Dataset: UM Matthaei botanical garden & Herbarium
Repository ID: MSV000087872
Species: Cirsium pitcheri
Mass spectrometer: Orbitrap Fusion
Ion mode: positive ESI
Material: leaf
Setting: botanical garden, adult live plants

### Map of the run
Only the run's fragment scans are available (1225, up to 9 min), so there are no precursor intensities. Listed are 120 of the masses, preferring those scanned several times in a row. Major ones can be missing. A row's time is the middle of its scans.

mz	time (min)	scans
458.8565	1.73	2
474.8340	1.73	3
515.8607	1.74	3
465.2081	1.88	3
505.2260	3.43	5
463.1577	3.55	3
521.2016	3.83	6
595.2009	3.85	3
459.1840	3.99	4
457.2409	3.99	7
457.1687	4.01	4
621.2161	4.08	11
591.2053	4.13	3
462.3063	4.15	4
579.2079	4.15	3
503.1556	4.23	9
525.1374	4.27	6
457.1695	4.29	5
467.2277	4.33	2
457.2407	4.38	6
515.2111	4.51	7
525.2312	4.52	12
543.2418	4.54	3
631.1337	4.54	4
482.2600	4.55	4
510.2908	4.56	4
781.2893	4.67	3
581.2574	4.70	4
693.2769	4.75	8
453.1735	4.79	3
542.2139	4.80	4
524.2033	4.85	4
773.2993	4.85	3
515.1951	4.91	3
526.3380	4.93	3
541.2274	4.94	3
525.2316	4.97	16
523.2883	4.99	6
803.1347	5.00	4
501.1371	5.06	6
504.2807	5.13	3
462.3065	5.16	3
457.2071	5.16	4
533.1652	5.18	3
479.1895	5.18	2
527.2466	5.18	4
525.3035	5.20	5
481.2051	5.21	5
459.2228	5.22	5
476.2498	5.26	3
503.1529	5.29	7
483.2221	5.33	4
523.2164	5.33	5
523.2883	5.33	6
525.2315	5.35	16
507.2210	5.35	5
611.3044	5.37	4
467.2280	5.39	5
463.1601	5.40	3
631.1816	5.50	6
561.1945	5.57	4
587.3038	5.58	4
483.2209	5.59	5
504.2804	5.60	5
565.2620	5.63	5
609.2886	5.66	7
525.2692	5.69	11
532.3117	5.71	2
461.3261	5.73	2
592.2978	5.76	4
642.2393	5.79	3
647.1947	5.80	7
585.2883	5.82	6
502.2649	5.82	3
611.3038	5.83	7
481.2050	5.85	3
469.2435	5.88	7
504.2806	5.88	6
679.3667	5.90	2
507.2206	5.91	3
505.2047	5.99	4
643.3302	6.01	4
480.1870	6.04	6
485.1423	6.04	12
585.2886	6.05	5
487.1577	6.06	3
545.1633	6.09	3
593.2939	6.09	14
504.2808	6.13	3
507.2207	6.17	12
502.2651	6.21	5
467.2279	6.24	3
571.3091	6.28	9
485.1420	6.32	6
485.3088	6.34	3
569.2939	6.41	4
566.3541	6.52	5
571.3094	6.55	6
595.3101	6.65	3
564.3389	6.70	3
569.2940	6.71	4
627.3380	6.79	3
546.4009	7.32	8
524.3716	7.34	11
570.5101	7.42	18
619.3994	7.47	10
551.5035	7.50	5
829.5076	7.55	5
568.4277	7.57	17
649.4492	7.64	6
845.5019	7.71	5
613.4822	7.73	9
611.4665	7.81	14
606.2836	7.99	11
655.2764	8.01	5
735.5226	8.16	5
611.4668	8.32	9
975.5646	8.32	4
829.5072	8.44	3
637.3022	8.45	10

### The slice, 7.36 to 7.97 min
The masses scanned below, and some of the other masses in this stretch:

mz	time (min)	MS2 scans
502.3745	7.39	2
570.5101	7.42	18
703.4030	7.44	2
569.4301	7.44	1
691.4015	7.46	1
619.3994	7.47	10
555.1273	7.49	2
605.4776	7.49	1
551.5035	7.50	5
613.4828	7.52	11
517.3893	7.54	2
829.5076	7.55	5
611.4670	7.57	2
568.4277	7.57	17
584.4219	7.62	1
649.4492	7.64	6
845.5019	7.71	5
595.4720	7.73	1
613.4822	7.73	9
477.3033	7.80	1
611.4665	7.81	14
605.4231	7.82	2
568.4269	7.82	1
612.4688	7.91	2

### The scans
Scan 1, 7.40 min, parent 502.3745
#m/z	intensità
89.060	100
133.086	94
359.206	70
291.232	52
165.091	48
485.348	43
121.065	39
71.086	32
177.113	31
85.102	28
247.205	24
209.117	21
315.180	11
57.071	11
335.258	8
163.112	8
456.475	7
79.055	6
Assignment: Likely formula C27H48O7 ([M+NH4]+, ion C27H52NO7+). Likely class: Benzene and substituted derivatives.
Fragment ions:
  485.348 = C27H49O7+ (NH3 lost)
  359.206 = C18H31O7+
  315.180 = C16H27O6+
  247.205 = C17H27O+
  209.117 = C12H17O3+
  165.091 = C10H13O2+
  163.112 = C11H15O+
  121.065 = C8H9O+
  85.102 = C6H13+
  79.055 = C6H7+
  71.086 = C5H11+
  57.071 = C4H9+
Chance of each structure for C27H48O7 [M+NH4]+:
  CCCCCCC(C)(C)c1ccc(OCCOCCOCCOCCOCCOCCO)cc1 (21%)
  CCCCCCCCCc1ccc(OCCOCCOCCOCCOCCOCCO)cc1 (14%)
  other (65%)

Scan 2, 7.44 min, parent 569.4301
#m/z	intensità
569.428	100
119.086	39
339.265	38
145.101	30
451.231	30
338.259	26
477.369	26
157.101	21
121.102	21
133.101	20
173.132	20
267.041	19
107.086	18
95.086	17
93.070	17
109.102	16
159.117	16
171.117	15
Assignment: By mass alone: 173.132 C13H17+, 171.117 C13H15+, 159.117 C12H15+, 157.101 C12H13+, 145.101 C11H13+, 133.101 C10H13+, 121.102 C9H13+, 119.086 C9H11+, 109.102 C8H13+, 107.086 C8H11+, 95.086 C7H11+, 93.070 C7H9+. Candidate ion formulas, none certain: C35H57N2O4+, score 0.23.

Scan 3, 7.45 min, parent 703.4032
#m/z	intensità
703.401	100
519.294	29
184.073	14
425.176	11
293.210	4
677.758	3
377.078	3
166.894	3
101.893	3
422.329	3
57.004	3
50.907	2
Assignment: Candidate ion formulas, none certain: C37H60NaO11+, score 0.16.

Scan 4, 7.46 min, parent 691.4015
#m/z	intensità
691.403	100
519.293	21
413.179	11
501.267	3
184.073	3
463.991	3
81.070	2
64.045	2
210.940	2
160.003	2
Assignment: Ion formula probably C36H60NaO11+. A better scan would help confirm this.
Fragment ions:
  691.403 = C36H60NaO11+ (precursor)
  519.293 = C27H44NaO8+
  501.267 = C23H42NaO10+
  81.070 = C6H9+

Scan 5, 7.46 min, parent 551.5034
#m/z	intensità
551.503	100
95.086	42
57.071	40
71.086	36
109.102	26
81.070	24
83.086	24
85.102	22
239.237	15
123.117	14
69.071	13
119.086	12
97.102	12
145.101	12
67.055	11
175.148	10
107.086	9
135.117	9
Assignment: Ion formula C35H67O4+; adduct and structure open. Likely class: Glycerolipids.
Fragment ions:
  551.503 = C35H67O4+ (precursor)
  239.237 = C16H31O+
  175.148 = C13H19+
  145.101 = C11H13+
  135.117 = C10H15+
  123.117 = C9H15+
  119.086 = C9H11+
  109.102 = C8H13+
  107.086 = C8H11+
  97.102 = C7H13+
  95.086 = C7H11+
  85.102 = C6H13+
  83.086 = C6H11+
  81.070 = C6H9+
  71.086 = C5H11+
  69.071 = C5H9+
  67.055 = C5H7+
  57.071 = C4H9+

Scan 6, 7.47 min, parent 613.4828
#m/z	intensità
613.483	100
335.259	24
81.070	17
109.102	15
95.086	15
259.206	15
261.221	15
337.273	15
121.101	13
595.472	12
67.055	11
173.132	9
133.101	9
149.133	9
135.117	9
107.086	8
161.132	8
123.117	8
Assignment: Ion formula C39H65O5+; adduct and structure open. Likely class: Glycerolipids.
Fragment ions:
  613.483 = C39H65O5+ (precursor)
  595.472 = C39H63O4+ (H2O lost)
  337.273 = C21H37O3+
  335.259 = C21H35O3+
  261.221 = C18H29O+
  259.206 = C18H27O+
  173.132 = C13H17+
  161.132 = C12H17+
  149.133 = C11H17+
  135.117 = C10H15+
  133.101 = C10H13+
  123.117 = C9H15+
  121.101 = C9H13+
  109.102 = C8H13+
  107.086 = C8H11+
  95.086 = C7H11+
  81.070 = C6H9+
  67.055 = C5H7+

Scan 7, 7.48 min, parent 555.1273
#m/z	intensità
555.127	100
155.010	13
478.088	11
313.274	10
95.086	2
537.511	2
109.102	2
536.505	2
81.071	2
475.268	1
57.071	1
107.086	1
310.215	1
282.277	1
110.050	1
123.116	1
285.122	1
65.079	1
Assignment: Ion formula probably C31H23O10+. A better scan would help confirm this.

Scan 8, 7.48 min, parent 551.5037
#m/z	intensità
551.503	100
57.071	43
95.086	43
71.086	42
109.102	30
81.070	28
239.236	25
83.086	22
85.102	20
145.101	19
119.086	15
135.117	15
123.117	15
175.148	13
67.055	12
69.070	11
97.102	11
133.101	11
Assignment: Ion formula probably C35H67O4+.
Fragment ions:
  551.503 = C35H67O4+ (precursor)
  239.236 = C16H31O+
  175.148 = C13H19+
  145.101 = C11H13+
  135.117 = C10H15+
  133.101 = C10H13+
  123.117 = C9H15+
  119.086 = C9H11+
  109.102 = C8H13+
  97.102 = C7H13+
  95.086 = C7H11+
  85.102 = C6H13+
  83.086 = C6H11+
  81.070 = C6H9+
  71.086 = C5H11+
  69.070 = C5H9+
  67.055 = C5H7+
  57.071 = C4H9+

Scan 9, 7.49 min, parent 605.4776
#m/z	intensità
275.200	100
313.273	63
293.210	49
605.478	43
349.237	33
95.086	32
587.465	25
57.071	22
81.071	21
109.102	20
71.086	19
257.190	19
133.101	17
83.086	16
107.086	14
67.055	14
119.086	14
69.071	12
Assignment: Ion formula C37H65O6+; adduct and structure open.
Fragment ions:
  605.478 = C37H65O6+ (precursor)
  587.465 = C37H63O5+ (H2O lost)
  349.237 = C21H33O4+
  313.273 = C19H37O3+
  293.210 = C18H29O3+
  275.200 = C18H27O2+
  257.190 = C18H25O+
  133.101 = C10H13+
  119.086 = C9H11+
  109.102 = C8H13+
  107.086 = C8H11+
  95.086 = C7H11+
  83.086 = C6H11+
  81.071 = C6H9+
  71.086 = C5H11+
  69.071 = C5H9+
  67.055 = C5H7+
  57.071 = C4H9+

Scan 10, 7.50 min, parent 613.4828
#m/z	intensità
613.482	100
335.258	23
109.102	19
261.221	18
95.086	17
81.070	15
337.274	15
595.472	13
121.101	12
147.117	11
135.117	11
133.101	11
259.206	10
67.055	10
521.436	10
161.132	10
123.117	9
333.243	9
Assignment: Ion formula C39H65O5+; adduct and structure open. Likely class: Glycerolipids.
Fragment ions:
  613.482 = C39H65O5+ (precursor)
  595.472 = C39H63O4+ (H2O lost)
  521.436 = C36H57O2+ (C3H8O3 lost)
  337.274 = C21H37O3+
  335.258 = C21H35O3+
  333.243 = C21H33O3+
  261.221 = C18H29O+
  259.206 = C18H27O+
  161.132 = C12H17+
  147.117 = C11H15+
  135.117 = C10H15+
  133.101 = C10H13+
  123.117 = C9H15+
  121.101 = C9H13+
  109.102 = C8H13+
  95.086 = C7H11+
  81.070 = C6H9+
  67.055 = C5H7+

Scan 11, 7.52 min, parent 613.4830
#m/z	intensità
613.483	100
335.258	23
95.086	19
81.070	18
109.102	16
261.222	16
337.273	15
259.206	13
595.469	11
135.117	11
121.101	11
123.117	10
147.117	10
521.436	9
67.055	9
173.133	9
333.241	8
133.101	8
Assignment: Ion formula C39H65O5+; adduct and structure open. Likely class: Glycerolipids.
Fragment ions:
  613.483 = C39H65O5+ (precursor)
  521.436 = C36H57O2+ (C3H8O3 lost)
  337.273 = C21H37O3+
  335.258 = C21H35O3+
  333.241 = C21H33O3+
  261.222 = C18H29O+
  259.206 = C18H27O+
  173.133 = C13H17+
  147.117 = C11H15+
  135.117 = C10H15+
  133.101 = C10H13+
  123.117 = C9H15+
  121.101 = C9H13+
  109.102 = C8H13+
  95.086 = C7H11+
  81.070 = C6H9+
  67.055 = C5H7+

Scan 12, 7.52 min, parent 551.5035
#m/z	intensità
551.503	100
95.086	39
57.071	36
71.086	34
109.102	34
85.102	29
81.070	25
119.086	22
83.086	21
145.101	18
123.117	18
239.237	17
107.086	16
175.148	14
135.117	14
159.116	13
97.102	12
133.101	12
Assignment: Ion formula C35H67O4+; adduct and structure open. Likely class: Glycerolipids.
Fragment ions:
  551.503 = C35H67O4+ (precursor)
  239.237 = C16H31O+
  175.148 = C13H19+
  159.116 = C12H15+
  145.101 = C11H13+
  135.117 = C10H15+
  133.101 = C10H13+
  123.117 = C9H15+
  119.086 = C9H11+
  109.102 = C8H13+
  107.086 = C8H11+
  97.102 = C7H13+
  95.086 = C7H11+
  85.102 = C6H13+
  83.086 = C6H11+
  81.070 = C6H9+
  71.086 = C5H11+
  57.071 = C4H9+

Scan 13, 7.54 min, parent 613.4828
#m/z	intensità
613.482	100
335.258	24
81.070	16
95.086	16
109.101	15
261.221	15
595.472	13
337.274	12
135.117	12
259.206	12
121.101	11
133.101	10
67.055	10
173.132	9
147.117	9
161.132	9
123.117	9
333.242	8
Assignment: Ion formula C39H65O5+; adduct and structure open. Likely class: Glycerolipids.
Fragment ions:
  613.482 = C39H65O5+ (precursor)
  595.472 = C39H63O4+ (H2O lost)
  337.274 = C21H37O3+
  335.258 = C21H35O3+
  333.242 = C21H33O3+
  261.221 = C18H29O+
  259.206 = C18H27O+
  173.132 = C13H17+
  161.132 = C12H17+
  147.117 = C11H15+
  135.117 = C10H15+
  133.101 = C10H13+
  123.117 = C9H15+
  121.101 = C9H13+
  109.101 = C8H13+
  95.086 = C7H11+
  81.070 = C6H9+
  67.055 = C5H7+

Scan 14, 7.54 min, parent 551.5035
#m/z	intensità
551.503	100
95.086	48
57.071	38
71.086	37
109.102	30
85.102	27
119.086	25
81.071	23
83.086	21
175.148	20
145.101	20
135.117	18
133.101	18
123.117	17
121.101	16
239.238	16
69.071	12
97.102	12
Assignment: Ion formula C35H67O4+; adduct and structure open. Likely class: Glycerolipids.
Fragment ions:
  551.503 = C35H67O4+ (precursor)
  239.238 = C16H31O+
  175.148 = C13H19+
  145.101 = C11H13+
  135.117 = C10H15+
  133.101 = C10H13+
  123.117 = C9H15+
  121.101 = C9H13+
  119.086 = C9H11+
  109.102 = C8H13+
  97.102 = C7H13+
  95.086 = C7H11+
  85.102 = C6H13+
  83.086 = C6H11+
  81.071 = C6H9+
  71.086 = C5H11+
  69.071 = C5H9+
  57.071 = C4H9+

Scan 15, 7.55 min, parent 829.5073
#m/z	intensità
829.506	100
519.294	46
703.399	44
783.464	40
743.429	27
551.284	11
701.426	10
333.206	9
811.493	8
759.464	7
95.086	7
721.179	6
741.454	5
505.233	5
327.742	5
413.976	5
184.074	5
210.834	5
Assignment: Losses from the precursor: C2H6O to 783.464. By mass alone: 95.086 C7H11+.

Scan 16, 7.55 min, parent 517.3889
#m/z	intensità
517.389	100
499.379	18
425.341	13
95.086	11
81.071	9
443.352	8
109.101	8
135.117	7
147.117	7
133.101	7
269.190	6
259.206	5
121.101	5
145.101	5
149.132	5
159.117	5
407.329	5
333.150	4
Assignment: Ion formula probably C32H53O5+. A better scan would help confirm this.
Fragment ions:
  517.389 = C32H53O5+ (precursor)
  499.379 = C32H51O4+ (H2O lost)
  443.352 = C29H47O3+ (C3H6O2 lost)
  425.341 = C29H45O2+ (C3H8O3 lost)
  407.329 = C29H43O+
  269.190 = C19H25O+
  259.206 = C18H27O+
  159.117 = C12H15+
  149.132 = C11H17+
  147.117 = C11H15+
  145.101 = C11H13+
  135.117 = C10H15+
  133.101 = C10H13+
  121.101 = C9H13+
  109.101 = C8H13+
  95.086 = C7H11+
  81.071 = C6H9+

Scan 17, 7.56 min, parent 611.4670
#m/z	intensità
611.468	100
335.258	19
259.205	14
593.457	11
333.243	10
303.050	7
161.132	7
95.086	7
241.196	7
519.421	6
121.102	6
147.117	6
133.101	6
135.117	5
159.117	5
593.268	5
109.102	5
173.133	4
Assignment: Ion formula C39H63O5+; adduct and structure open.
Fragment ions:
  611.468 = C39H63O5+ (precursor)
  593.457 = C39H61O4+ (H2O lost)
  519.421 = C36H55O2+ (C3H8O3 lost)
  335.258 = C21H35O3+
  333.243 = C21H33O3+
  259.205 = C18H27O+
  241.196 = C18H25+
  173.133 = C13H17+
  161.132 = C12H17+
  159.117 = C12H15+
  147.117 = C11H15+
  135.117 = C10H15+
  133.101 = C10H13+
  121.102 = C9H13+
  109.102 = C8H13+
  95.086 = C7H11+

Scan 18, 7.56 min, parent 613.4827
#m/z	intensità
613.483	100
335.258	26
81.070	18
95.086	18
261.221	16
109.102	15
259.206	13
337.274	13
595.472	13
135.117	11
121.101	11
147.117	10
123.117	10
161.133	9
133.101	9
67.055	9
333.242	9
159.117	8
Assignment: Ion formula C39H65O5+; adduct and structure open. Likely class: Glycerolipids.
Fragment ions:
  613.483 = C39H65O5+ (precursor)
  595.472 = C39H63O4+ (H2O lost)
  337.274 = C21H37O3+
  335.258 = C21H35O3+
  333.242 = C21H33O3+
  261.221 = C18H29O+
  259.206 = C18H27O+
  161.133 = C12H17+
  159.117 = C12H15+
  147.117 = C11H15+
  135.117 = C10H15+
  133.101 = C10H13+
  123.117 = C9H15+
  121.101 = C9H13+
  109.102 = C8H13+
  95.086 = C7H11+
  81.070 = C6H9+
  67.055 = C5H7+

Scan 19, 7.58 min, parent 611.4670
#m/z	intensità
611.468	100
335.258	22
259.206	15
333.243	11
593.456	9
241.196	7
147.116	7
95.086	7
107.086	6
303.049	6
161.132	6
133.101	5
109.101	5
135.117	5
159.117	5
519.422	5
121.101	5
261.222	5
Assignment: Ion formula C39H63O5+; adduct and structure open.
Fragment ions:
  611.468 = C39H63O5+ (precursor)
  593.456 = C39H61O4+ (H2O lost)
  519.422 = C36H55O2+ (C3H8O3 lost)
  335.258 = C21H35O3+
  333.243 = C21H33O3+
  261.222 = C18H29O+
  259.206 = C18H27O+
  241.196 = C18H25+
  161.132 = C12H17+
  159.117 = C12H15+
  147.116 = C11H15+
  135.117 = C10H15+
  133.101 = C10H13+
  121.101 = C9H13+
  109.101 = C8H13+
  107.086 = C8H11+
  95.086 = C7H11+

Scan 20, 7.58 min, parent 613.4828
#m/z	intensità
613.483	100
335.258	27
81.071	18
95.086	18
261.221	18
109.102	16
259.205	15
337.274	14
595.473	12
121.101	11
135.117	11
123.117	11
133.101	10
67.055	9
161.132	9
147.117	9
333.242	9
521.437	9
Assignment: Ion formula C39H65O5+; adduct and structure open. Likely class: Glycerolipids.
Fragment ions:
  613.483 = C39H65O5+ (precursor)
  595.473 = C39H63O4+ (H2O lost)
  521.437 = C36H57O2+ (C3H8O3 lost)
  337.274 = C21H37O3+
  335.258 = C21H35O3+
  333.242 = C21H33O3+
  261.221 = C18H29O+
  259.205 = C18H27O+
  161.132 = C12H17+
  147.117 = C11H15+
  135.117 = C10H15+
  133.101 = C10H13+
  123.117 = C9H15+
  121.101 = C9H13+
  109.102 = C8H13+
  95.086 = C7H11+
  81.071 = C6H9+
  67.055 = C5H7+

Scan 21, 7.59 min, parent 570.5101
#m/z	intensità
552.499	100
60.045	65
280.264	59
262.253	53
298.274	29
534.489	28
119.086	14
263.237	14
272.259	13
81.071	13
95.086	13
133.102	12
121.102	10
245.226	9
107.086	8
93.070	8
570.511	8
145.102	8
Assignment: Likely formula C34H67NO5 ([M+H]+, ion C34H68NO5+).
Fragment ions:
  570.511 = C34H68NO5+ (precursor)
  552.499 = C34H66NO4+ (H2O lost)
  534.489 = C34H64NO3+ (2 H2O lost)
  298.274 = C18H36NO2+
  280.264 = C18H34NO+
  272.259 = C16H34NO2+
  263.237 = C18H31O+
  262.253 = C18H32N+
  245.226 = C18H29+
  145.102 = C11H13+
  133.102 = C10H13+
  121.102 = C9H13+
  119.086 = C9H11+
  107.086 = C8H11+
  95.086 = C7H11+
  93.070 = C7H9+
  81.071 = C6H9+
  60.045 = C2H6NO+

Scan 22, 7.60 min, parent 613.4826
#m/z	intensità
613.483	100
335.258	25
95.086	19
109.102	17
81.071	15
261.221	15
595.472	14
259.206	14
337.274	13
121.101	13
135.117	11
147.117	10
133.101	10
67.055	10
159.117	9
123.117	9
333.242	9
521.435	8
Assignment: Ion formula C39H65O5+; adduct and structure open. Likely class: Glycerolipids.
Fragment ions:
  613.483 = C39H65O5+ (precursor)
  595.472 = C39H63O4+ (H2O lost)
  521.435 = C36H57O2+ (C3H8O3 lost)
  337.274 = C21H37O3+
  335.258 = C21H35O3+
  333.242 = C21H33O3+
  261.221 = C18H29O+
  259.206 = C18H27O+
  159.117 = C12H15+
  147.117 = C11H15+
  135.117 = C10H15+
  133.101 = C10H13+
  123.117 = C9H15+
  121.101 = C9H13+
  109.102 = C8H13+
  95.086 = C7H11+
  81.071 = C6H9+
  67.055 = C5H7+

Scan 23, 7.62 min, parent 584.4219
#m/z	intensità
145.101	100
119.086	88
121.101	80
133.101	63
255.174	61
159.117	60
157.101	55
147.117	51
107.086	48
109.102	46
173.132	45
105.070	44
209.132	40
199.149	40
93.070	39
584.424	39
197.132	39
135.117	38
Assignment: By mass alone: 173.132 C13H17+, 159.117 C12H15+, 157.101 C12H13+, 147.117 C11H15+, 145.101 C11H13+, 135.117 C10H15+, 133.101 C10H13+, 121.101 C9H13+, 119.086 C9H11+, 109.102 C8H13+, 107.086 C8H11+, 105.070 C8H9+, 93.070 C7H9+.

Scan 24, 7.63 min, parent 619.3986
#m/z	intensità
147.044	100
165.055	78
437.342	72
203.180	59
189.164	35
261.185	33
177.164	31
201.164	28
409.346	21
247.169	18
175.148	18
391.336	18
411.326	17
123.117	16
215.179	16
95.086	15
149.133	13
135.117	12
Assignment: Tentatively 3-O-cis-Coumaroylmaslinic acid, CC1(C)CCC2(C(=O)O)CCC3(C)C(=CCC4C5(C)CC(O)C(OC(=O)C=Cc6ccc(O)cc6)C(C)(C)C5CCC43C)C2C1 or a related isomer (C39H54O6, [M+H]+). Likely class: Prenol lipids.
Fragment ions:
  437.342 = C30H45O2+
  411.326 = C28H43O2+
  409.346 = C29H45O+
  391.336 = C29H43+
  261.185 = C17H25O2+
  247.169 = C16H23O2+
  215.179 = C16H23+
  203.180 = C15H23+
  201.164 = C15H21+
  189.164 = C14H21+
  177.164 = C13H21+
  175.148 = C13H19+
  165.055 = C9H9O3+
  149.133 = C11H17+
  147.044 = C9H7O2+
  135.117 = C10H15+
  123.117 = C9H15+
  95.086 = C7H11+
Chance of each structure for C39H54O6 [M+H]+:
  3-O-cis-Coumaroylmaslinic acid, CC1(C)CCC2(C(=O)O)CCC3(C)C(=CCC4C5(C)CC(O)C(OC(=O)C=Cc6ccc(O)cc6)C(C)(C)C5CCC43C)C2C1 (17%)
  CC1CCC2(C(=O)O)CCC3(C)C(=CCC4C5(C)CC(O)C(OC(=O)C=Cc6ccc(O)cc6)C(C)(C)C5CCC43C)C2C1C (9%)
  other (74%)

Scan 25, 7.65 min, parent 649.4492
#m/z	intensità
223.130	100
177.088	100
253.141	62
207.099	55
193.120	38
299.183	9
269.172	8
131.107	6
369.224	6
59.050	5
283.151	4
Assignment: Likely formula C32H66O11 ([M+Na]+, ion C32H66NaO11+). This ion alone may not settle the call.
Fragment ions:
  299.183 = C14H28NaO5+
  269.172 = C13H26NaO4+
  131.107 = C7H15O2+
  59.050 = C3H7O+

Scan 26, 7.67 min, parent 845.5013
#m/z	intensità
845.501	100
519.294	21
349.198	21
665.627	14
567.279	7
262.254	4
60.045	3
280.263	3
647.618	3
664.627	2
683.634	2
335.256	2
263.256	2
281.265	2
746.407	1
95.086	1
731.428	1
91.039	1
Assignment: By mass alone: 95.086 C7H11+, 91.039 C3H7O3+, 60.045 C2H6NO+.

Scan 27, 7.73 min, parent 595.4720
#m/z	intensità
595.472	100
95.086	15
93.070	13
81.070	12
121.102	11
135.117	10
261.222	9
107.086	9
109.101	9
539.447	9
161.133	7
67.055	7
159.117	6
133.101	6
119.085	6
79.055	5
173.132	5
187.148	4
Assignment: Ion formula C39H63O4+; adduct and structure open. Likely class: Glycerolipids.
Fragment ions:
  595.472 = C39H63O4+ (precursor)
  539.447 = C36H59O3+ (C3H4O lost)
  261.222 = C18H29O+
  187.148 = C14H19+
  173.132 = C13H17+
  161.133 = C12H17+
  159.117 = C12H15+
  135.117 = C10H15+
  133.101 = C10H13+
  121.102 = C9H13+
  119.085 = C9H11+
  109.101 = C8H13+
  107.086 = C8H11+
  95.086 = C7H11+
  93.070 = C7H9+
  81.070 = C6H9+
  79.055 = C6H7+
  67.055 = C5H7+

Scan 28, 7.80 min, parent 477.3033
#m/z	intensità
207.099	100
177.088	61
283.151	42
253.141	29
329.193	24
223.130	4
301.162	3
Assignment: No annotation.

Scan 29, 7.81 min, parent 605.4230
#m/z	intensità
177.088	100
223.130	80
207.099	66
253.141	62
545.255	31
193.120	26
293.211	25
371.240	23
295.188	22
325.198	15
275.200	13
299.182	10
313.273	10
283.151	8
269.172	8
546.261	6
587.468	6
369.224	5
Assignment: Candidate ion formulas, none certain: C30H62NaO10+, score 0.09.

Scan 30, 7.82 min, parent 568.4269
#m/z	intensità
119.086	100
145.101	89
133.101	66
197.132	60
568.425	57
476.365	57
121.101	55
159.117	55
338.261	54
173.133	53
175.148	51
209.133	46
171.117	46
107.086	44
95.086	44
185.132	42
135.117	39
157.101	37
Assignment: By mass alone: 173.133 C13H17+, 171.117 C13H15+, 159.117 C12H15+, 157.101 C12H13+, 145.101 C11H13+, 135.117 C10H15+, 133.101 C10H13+, 121.101 C9H13+, 119.086 C9H11+, 107.086 C8H11+, 95.086 C7H11+. Candidate ion formulas, none certain: C36H59NO2P+, score 0.10.

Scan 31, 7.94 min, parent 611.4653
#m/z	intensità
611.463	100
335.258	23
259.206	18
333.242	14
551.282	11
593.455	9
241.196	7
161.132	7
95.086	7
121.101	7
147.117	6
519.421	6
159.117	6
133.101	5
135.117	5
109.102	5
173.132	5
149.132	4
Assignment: Losses from the precursor: H2O to 593.455. Candidate ion formulas, none certain: C39H63O5+, score 0.70; C34H63N2O7+, score 0.24. If C39H63O5+: fragment formulas: 593.455 C39H61O4+, 519.421 C36H55O2+, 335.258 C21H35O3+, 333.242 C21H33O3+, 259.206 C18H27O+, 241.196 C18H25+, 173.132 C13H17+, 161.132 C12H17+, 159.117 C12H15+, 149.132 C11H17+, 147.117 C11H15+, 135.117 C10H15+, 133.101 C10H13+, 121.101 C9H13+, 109.102 C8H13+, 95.086 C7H11+.

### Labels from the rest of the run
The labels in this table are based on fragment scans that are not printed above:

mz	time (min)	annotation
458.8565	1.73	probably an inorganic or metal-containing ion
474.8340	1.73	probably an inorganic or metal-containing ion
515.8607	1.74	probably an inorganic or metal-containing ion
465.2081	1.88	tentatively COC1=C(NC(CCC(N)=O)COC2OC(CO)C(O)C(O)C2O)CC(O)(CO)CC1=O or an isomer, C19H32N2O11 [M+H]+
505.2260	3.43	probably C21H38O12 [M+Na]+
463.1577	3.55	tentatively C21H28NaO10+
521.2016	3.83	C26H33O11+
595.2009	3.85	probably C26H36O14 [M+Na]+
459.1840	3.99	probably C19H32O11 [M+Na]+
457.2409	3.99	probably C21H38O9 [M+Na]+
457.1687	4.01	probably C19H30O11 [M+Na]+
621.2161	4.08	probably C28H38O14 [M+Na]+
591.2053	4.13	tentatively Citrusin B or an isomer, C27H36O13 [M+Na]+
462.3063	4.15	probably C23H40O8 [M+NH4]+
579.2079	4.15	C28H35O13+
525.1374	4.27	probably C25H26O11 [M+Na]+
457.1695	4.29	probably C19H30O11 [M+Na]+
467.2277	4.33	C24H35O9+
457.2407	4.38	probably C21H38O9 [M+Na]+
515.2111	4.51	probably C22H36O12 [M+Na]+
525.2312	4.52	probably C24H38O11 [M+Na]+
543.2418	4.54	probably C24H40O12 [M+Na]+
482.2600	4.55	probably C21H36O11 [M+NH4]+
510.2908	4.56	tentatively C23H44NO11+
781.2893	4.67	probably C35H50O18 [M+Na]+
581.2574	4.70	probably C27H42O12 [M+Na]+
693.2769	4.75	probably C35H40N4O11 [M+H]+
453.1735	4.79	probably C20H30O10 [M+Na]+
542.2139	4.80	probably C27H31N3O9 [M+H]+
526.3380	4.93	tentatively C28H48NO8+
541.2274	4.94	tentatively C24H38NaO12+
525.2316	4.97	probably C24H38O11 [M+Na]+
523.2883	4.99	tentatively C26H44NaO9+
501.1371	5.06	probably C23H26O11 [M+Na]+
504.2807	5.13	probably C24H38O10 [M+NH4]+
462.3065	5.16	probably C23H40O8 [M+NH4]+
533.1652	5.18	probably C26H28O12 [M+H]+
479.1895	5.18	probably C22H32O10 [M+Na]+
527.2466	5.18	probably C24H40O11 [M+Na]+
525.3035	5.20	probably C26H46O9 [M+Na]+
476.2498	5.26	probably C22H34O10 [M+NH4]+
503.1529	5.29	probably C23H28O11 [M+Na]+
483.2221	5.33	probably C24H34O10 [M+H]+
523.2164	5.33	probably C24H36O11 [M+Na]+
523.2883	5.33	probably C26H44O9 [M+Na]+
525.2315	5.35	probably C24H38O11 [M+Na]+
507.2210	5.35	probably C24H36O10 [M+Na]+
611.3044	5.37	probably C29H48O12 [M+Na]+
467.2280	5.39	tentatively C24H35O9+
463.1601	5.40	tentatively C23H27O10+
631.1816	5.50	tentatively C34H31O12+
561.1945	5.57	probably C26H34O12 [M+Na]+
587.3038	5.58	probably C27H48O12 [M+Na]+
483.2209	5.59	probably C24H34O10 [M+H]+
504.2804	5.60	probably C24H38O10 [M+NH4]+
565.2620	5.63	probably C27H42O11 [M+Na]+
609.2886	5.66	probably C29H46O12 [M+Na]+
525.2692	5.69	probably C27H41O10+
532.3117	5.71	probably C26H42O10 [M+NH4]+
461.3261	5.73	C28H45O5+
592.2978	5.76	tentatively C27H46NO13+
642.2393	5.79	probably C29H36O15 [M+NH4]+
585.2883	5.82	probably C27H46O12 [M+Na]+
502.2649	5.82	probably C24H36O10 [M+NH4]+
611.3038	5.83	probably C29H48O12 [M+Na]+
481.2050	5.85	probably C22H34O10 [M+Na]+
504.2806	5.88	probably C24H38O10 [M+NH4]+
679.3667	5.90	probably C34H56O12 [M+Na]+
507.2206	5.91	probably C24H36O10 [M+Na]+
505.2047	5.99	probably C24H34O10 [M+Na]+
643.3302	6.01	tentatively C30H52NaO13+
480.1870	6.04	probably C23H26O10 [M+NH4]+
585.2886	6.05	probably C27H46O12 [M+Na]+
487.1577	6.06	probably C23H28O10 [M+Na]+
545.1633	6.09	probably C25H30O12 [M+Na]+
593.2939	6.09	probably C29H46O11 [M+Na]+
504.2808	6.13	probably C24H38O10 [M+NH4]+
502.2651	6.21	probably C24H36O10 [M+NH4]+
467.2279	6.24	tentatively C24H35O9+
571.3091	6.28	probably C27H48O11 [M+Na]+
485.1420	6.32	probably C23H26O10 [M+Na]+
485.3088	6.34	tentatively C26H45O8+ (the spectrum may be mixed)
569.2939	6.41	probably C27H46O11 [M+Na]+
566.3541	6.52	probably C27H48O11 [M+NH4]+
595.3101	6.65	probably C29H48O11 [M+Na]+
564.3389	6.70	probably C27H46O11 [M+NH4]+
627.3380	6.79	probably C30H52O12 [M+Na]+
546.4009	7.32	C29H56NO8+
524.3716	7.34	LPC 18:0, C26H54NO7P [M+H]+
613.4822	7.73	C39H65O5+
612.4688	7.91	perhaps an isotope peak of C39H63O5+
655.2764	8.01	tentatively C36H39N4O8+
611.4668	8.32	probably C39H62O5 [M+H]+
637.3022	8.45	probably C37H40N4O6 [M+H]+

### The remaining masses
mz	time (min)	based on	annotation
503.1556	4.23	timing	probably [M+H]+ of the molecule that gives 525.1374 (C25H26O11)
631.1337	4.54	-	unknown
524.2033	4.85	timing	probably [M+H-H2O]+ of the molecule that gives 542.2139 (C27H31N3O9)
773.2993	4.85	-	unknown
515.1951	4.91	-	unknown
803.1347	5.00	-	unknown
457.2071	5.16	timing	probably [M+H]+ of the molecule that gives 479.1895 (C22H32O10)
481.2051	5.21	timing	probably [M+Na]+ of the molecule that gives 476.2498 (C22H34O10)
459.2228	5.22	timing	probably [M+H]+ of the molecule that gives 476.2498 (C22H34O10)
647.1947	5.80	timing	probably [M+Na]+ of the molecule that gives 642.2393 (C29H36O15)
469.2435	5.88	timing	probably [M+H-H2O]+ of the molecule that gives 504.2806 (C24H38O10)
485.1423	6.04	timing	probably [M+Na]+ of the molecule that gives 480.1870 (C23H26O10)
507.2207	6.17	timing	probably [M+Na]+ of the molecule that gives 502.2651 (C24H36O10)
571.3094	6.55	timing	probably [M+Na]+ of the molecule that gives 566.3541 (C27H48O11)
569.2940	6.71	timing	probably [M+Na]+ of the molecule that gives 564.3389 (C27H46O11)
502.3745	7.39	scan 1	probably C27H48O7 [M+NH4]+
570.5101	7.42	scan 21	probably C34H67NO5 [M+H]+
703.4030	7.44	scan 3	unknown
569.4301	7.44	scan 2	unknown
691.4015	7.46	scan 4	tentatively C36H60NaO11+
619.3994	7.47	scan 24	tentatively 3-O-cis-Coumaroylmaslinic acid or an isomer, C39H54O6 [M+H]+
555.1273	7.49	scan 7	tentatively C31H23O10+
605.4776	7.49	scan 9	C37H65O6+
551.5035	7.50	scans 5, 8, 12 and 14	C35H67O4+
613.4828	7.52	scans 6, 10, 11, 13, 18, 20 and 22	C39H65O5+
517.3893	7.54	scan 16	tentatively C32H53O5+
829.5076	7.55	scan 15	unknown
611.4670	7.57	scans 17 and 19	C39H63O5+
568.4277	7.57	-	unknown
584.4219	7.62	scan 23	unknown
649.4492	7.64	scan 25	probably C32H66O11 [M+Na]+
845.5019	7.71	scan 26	unknown
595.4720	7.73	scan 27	C39H63O4+
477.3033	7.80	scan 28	unknown
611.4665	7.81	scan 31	unknown
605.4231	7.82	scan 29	unknown
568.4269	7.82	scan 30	unknown
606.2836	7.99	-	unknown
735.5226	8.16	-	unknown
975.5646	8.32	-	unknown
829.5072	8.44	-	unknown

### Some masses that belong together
- At 4.27 min, 2 masses probably come from one molecule, C25H26O11: 525.1374 [M+Na]+ and 503.1556 [M+H]+.
- At 4.80 min, 2 masses probably come from one molecule, C27H31N3O9: 542.2139 [M+H]+ and 524.2033 [M+H-H2O]+.
- At 5.18 min, 2 masses probably come from one molecule, C22H32O10: 479.1895 [M+Na]+ and 457.2071 [M+H]+.
- At 5.26 min, 3 masses probably come from one molecule, C22H34O10: 476.2498 [M+NH4]+, 459.2228 [M+H]+ and 481.2051 [M+Na]+.
- At 5.79 min, 2 masses probably come from one molecule, C29H36O15: 642.2393 [M+NH4]+ and 647.1947 [M+Na]+.
- At 5.88 min, 2 masses probably come from one molecule, C24H38O10: 504.2806 [M+NH4]+ and 469.2435 [M+H-H2O]+.
- At 6.04 min, 2 masses probably come from one molecule, C23H26O10: 480.1870 [M+NH4]+ and 485.1423 [M+Na]+.
- At 6.21 min, 2 masses probably come from one molecule, C24H36O10: 502.2651 [M+NH4]+ and 507.2207 [M+Na]+.
- At 6.52 min, 2 masses probably come from one molecule, C27H48O11: 566.3541 [M+NH4]+ and 571.3094 [M+Na]+.
- At 6.70 min, 2 masses probably come from one molecule, C27H46O11: 564.3389 [M+NH4]+ and 569.2940 [M+Na]+.